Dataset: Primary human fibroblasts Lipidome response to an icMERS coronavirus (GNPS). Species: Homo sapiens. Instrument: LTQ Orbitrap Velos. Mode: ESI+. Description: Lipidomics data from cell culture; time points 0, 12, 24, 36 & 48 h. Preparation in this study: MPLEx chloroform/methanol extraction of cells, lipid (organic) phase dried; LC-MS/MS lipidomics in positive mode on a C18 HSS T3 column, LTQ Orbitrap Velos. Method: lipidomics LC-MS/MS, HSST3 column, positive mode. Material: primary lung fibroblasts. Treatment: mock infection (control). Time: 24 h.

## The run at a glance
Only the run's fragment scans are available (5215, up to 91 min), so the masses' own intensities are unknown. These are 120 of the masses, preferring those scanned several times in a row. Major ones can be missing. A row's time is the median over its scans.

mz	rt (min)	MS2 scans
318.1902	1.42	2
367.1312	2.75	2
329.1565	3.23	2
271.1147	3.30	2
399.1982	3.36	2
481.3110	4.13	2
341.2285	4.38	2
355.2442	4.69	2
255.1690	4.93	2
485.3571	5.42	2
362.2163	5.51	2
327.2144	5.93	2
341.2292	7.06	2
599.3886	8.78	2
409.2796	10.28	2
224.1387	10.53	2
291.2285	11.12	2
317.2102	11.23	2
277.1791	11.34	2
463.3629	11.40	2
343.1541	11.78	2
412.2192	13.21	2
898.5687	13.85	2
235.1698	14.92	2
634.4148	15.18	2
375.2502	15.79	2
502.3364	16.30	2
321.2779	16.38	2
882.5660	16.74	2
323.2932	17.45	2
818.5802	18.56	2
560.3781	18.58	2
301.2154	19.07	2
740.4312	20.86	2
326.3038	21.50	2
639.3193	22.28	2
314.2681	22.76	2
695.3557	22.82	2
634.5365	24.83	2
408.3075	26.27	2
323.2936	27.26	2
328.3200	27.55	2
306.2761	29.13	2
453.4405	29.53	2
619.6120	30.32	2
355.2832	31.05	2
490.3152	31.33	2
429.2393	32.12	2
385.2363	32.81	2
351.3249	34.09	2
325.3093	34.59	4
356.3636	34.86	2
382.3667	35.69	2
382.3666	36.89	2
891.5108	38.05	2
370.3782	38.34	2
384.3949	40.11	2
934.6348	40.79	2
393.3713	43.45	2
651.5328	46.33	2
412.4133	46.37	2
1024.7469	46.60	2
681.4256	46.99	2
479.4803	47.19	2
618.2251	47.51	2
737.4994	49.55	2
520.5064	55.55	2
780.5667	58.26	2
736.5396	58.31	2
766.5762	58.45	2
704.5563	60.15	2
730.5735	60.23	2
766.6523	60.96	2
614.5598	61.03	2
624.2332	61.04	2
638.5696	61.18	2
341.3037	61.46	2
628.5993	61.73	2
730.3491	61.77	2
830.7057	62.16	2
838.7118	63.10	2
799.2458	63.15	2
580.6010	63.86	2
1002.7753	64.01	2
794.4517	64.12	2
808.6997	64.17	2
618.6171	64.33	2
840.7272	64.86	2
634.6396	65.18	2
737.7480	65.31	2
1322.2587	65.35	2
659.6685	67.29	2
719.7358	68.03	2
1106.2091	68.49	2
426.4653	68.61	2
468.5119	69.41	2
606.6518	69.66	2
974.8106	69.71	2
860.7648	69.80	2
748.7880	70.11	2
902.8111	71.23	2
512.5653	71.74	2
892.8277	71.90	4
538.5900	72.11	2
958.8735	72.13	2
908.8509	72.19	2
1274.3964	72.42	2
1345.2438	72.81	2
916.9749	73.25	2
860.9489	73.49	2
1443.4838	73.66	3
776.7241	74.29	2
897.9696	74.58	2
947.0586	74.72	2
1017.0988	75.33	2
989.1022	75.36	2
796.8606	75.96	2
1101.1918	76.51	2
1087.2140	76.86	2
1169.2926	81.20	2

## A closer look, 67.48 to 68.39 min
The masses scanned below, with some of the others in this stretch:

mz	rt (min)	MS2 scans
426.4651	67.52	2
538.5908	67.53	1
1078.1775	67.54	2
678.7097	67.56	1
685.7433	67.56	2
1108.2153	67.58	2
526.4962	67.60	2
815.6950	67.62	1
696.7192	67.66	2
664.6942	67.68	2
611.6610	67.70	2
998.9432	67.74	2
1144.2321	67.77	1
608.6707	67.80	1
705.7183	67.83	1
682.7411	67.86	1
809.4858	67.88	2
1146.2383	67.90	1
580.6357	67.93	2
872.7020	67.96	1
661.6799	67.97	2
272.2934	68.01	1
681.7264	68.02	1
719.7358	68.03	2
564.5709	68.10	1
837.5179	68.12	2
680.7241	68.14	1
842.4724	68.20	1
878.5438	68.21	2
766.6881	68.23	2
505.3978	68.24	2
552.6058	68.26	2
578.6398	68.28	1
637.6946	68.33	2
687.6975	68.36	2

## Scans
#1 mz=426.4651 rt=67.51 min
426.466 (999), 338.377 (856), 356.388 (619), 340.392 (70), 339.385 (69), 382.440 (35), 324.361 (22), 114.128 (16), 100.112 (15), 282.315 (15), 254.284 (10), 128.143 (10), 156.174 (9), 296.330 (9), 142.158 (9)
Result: The ion is C28H60NO+. Estimated probability 0.98. Likely class: Organonitrogen compounds.
Fragment ions:
338.377 = C23H48N+ (C5H12O lost)
340.392 = C23H50N+ (C5H10O lost)
356.388 = C23H50NO+ (C5H10 lost)
382.440 = C26H56N+ (C2H4O lost)
426.466 = C28H60NO+ precursor

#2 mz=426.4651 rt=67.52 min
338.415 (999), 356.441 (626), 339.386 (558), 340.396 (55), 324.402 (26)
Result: Ion formula probably C28H60NO+.

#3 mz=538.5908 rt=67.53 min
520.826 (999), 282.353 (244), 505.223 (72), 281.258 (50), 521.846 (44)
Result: Ion formula probably C36H76NO+.

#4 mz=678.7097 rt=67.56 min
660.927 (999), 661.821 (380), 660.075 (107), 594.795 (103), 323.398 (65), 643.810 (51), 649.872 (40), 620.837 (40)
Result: Likely inorganic or metal-containing ion. A better scan would help confirm this. Estimated probability 0.78.

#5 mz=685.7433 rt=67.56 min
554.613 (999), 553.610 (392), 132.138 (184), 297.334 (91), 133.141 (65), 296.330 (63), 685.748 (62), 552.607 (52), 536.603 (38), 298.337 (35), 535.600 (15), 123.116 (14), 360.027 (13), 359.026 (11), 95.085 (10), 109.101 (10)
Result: Likely inorganic or metal-containing ion. A better scan would help confirm this. Estimated probability 0.78.

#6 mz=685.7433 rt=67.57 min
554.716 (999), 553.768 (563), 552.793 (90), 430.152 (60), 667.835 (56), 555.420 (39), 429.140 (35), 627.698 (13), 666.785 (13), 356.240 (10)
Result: Likely inorganic or metal-containing ion. Estimated probability 0.80.

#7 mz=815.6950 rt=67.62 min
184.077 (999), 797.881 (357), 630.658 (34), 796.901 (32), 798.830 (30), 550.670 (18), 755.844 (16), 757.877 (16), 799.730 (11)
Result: Ion formula probably C47H96N2O6P+.

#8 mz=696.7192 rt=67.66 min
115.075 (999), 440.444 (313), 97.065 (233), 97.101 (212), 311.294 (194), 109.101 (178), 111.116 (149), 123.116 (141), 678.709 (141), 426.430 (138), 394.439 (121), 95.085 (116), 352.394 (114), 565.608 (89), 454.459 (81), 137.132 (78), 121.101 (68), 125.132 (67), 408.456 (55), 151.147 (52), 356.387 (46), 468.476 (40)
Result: Precursor loses H2O to 678.709. Ranked ion formulas (unconfirmed): C45H94NO3+ 0.77. If right, neutral C45H93NO3, [M+H]+. Under C45H94NO3+: assigned ions: 678.709 C45H92NO2+, 468.476 C30H62NO2+, 454.459 C29H60NO2+, 440.444 C28H58NO2+, 426.430 C27H56NO2+, 408.456 C28H58N+, 394.439 C27H56N+, 356.387 C23H50NO+, 352.394 C24H50N+, 311.294 C20H39O2+, 151.147 C11H19+, 137.132 C10H17+, 125.132 C9H17+, 123.116 C9H15+, 121.101 C9H13+, 115.075 C6H11O2+, 111.116 C8H15+, 109.101 C8H13+, 97.101 C7H13+, 97.065 C6H9O+, 95.085 C7H11+. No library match.

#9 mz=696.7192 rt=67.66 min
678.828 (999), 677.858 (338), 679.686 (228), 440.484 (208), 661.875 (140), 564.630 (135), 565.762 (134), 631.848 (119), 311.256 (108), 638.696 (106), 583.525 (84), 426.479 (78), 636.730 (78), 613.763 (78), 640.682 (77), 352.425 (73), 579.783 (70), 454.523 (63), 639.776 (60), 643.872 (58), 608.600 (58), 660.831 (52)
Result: Likely inorganic or metal-containing ion. Estimated probability 0.65.

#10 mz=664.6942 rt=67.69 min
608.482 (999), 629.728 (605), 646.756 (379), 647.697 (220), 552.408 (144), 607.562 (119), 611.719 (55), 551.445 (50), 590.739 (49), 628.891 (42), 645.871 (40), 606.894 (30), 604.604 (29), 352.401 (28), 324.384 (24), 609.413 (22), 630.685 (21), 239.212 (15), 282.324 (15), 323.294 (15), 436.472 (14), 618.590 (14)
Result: Ion formula probably C44H90NO2+. Much of the strong signal is not assigned to this ion.

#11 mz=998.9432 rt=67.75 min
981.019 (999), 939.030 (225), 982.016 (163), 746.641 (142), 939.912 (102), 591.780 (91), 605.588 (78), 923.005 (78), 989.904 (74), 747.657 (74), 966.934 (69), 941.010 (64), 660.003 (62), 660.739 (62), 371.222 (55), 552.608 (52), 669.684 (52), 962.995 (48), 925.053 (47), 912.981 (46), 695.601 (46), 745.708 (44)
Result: Ion formula probably C65H124NO5+. A better scan would help confirm this.

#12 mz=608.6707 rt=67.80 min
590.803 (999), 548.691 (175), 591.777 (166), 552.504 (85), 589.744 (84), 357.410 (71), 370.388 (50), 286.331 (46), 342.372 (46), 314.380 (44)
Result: Likely inorganic or metal-containing ion. Estimated probability 0.65.

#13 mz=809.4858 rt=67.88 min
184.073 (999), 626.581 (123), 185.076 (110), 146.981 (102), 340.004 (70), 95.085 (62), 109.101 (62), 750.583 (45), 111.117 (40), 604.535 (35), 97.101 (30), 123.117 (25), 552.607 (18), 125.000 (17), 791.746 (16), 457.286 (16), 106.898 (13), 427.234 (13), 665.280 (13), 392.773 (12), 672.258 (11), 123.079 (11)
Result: By mass alone: 109.101 C8H13+, 95.085 C7H11+. No confident formula. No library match.

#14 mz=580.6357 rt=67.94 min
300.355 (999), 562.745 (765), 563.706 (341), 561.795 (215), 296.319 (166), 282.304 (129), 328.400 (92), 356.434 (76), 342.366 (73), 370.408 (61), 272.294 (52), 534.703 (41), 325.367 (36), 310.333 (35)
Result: The ion is C39H82NO+. A better scan would help confirm this.

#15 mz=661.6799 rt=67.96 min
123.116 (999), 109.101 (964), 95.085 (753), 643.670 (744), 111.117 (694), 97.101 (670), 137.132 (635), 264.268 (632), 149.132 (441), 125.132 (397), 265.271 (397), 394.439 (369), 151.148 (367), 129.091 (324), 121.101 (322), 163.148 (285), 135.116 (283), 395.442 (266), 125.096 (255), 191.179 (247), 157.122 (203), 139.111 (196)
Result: Precursor loses H2O to 643.670. Ranked ion formulas (unconfirmed): C45H89O2+ 0.87. If right, neutral C45H88O2, [M+H]+. Under C45H89O2+: assigned ions: 643.670 C45H87O+, 191.179 C14H23+, 163.148 C12H19+, 157.122 C9H17O2+, 151.148 C11H19+, 149.132 C11H17+, 139.111 C9H15O+, 137.132 C10H17+, 135.116 C10H15+, 129.091 C7H13O2+, 125.132 C9H17+, 125.096 C8H13O+, 123.116 C9H15+, 121.101 C9H13+, 111.117 C8H15+, 109.101 C8H13+, 97.101 C7H13+, 95.085 C7H11+. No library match.

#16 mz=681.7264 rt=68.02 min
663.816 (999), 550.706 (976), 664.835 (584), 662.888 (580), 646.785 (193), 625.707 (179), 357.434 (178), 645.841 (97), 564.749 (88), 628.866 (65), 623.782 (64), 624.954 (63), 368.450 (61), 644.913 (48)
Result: Likely inorganic or metal-containing ion. Estimated probability 0.65.

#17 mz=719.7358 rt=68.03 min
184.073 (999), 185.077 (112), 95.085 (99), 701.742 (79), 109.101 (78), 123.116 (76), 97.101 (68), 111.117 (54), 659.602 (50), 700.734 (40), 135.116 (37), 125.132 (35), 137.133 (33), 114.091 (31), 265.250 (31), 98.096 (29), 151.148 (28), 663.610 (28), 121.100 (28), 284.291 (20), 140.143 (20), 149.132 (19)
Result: By mass alone: 123.116 C9H15+, 111.117 C8H15+, 109.101 C8H13+, 97.101 C7H13+, 95.085 C7H11+. No confident formula. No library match.

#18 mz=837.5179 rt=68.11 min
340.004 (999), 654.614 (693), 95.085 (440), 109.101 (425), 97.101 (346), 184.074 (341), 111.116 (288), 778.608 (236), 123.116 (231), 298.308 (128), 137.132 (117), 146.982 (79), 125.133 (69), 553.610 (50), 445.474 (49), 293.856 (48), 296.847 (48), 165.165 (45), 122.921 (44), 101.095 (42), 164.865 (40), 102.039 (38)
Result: By mass alone: 137.132 C10H17+, 123.116 C9H15+, 111.116 C8H15+, 109.101 C8H13+, 97.101 C7H13+, 95.085 C7H11+. No confident formula. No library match.

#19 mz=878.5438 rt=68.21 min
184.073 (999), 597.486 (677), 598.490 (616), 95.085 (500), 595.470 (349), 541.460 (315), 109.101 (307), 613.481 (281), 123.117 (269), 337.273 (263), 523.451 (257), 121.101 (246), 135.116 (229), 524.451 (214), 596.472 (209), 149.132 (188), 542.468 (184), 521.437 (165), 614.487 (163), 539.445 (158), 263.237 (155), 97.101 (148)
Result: By mass alone: 149.132 C11H17+, 135.116 C10H15+, 123.117 C9H15+, 121.101 C9H13+, 109.101 C8H13+, 97.101 C7H13+, 95.085 C7H11+. No confident formula. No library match.

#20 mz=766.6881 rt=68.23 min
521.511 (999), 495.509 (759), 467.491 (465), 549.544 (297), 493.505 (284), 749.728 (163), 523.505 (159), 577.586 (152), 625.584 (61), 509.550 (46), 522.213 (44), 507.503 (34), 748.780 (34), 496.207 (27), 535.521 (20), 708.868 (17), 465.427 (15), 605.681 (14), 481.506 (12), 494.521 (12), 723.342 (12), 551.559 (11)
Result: The ion is C47H92NO6+. A better scan would help confirm this.

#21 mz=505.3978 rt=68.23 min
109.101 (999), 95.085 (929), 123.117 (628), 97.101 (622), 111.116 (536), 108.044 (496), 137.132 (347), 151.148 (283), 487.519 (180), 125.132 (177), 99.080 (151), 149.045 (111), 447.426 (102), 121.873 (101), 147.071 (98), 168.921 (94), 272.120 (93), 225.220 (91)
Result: Ranked ion formulas (unconfirmed): C30H53N2O4+ 0.83. If right, neutral C30H52N2O4, [M+H]+. Under C30H53N2O4+: assigned ions: 225.220 C15H29O+, 151.148 C11H19+, 137.132 C10H17+, 125.132 C9H17+, 123.117 C9H15+, 111.116 C8H15+, 109.101 C8H13+, 108.044 C6H6NO+, 99.080 C6H11O+, 97.101 C7H13+, 95.085 C7H11+. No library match.

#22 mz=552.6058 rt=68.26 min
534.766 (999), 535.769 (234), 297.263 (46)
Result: Likely inorganic or metal-containing ion. Estimated probability 0.80.

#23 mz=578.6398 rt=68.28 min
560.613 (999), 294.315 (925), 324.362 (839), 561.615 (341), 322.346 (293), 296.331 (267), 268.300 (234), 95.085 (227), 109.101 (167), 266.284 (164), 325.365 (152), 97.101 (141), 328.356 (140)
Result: By mass alone: 109.101 C8H13+, 97.101 C7H13+, 95.085 C7H11+. No confident formula. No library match.

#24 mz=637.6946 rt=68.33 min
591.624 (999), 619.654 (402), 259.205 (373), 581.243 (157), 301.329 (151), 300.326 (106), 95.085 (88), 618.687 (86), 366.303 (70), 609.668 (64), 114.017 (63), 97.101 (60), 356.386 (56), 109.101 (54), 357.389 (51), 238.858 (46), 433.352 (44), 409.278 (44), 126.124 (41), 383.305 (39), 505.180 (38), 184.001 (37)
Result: By mass alone: 114.017 C4H4NO3+, 109.101 C8H13+, 97.101 C7H13+, 95.085 C7H11+. No confident formula. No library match.

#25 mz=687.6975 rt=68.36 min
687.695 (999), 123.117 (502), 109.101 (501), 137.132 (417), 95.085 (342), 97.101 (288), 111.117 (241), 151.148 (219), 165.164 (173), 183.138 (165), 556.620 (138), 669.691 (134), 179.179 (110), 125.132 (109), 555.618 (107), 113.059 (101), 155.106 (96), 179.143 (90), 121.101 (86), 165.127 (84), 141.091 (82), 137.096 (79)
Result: Ranked ion formulas (unconfirmed): C47H91O2+ 0.81. Under C47H91O2+: fragments: 669.691 C47H89O+, 183.138 C11H19O2+, 179.179 C13H23+, 179.143 C12H19O+, 165.164 C12H21+, 165.127 C11H17O+, 155.106 C9H15O2+, 151.148 C11H19+, 141.091 C8H13O2+, 137.132 C10H17+, 137.096 C9H13O+, 125.132 C9H17+, 123.117 C9H15+, 121.101 C9H13+, 113.059 C6H9O2+, 111.117 C8H15+, 109.101 C8H13+, 97.101 C7H13+, 95.085 C7H11+. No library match.

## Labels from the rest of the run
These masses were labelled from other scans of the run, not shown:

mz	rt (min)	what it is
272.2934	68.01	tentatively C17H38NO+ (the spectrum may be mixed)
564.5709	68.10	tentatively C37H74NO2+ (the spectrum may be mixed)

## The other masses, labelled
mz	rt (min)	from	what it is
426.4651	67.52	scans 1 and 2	C28H60NO+
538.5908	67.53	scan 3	tentatively C36H76NO+
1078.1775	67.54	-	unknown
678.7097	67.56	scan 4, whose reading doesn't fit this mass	unknown
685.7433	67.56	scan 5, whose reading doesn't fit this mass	unknown
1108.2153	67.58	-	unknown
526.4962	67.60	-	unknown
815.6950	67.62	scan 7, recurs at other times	tentatively C47H96N2O6P+ (perhaps background, or a peak's tail)
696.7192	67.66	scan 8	unknown
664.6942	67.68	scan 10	tentatively C44H90NO2+ (the spectrum may be mixed)
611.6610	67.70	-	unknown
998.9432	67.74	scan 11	tentatively C65H124NO5+
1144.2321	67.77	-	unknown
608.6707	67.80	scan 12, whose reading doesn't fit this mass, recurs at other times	unknown (perhaps background, or a peak's tail)
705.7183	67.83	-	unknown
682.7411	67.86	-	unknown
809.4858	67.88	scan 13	unknown
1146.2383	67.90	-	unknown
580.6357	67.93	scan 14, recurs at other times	probably C39H82NO+ (perhaps background, or a peak's tail)
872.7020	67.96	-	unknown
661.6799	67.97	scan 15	unknown
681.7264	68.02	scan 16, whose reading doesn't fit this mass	unknown
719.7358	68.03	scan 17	unknown
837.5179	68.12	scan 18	unknown
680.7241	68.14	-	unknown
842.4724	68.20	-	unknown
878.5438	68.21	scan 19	unknown
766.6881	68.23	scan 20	probably C47H92NO6+
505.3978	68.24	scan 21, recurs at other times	unknown (perhaps background, or a peak's tail)
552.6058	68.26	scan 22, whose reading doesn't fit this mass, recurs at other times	unknown (perhaps background, or a peak's tail)
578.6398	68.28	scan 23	unknown
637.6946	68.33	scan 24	unknown
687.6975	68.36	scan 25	unknown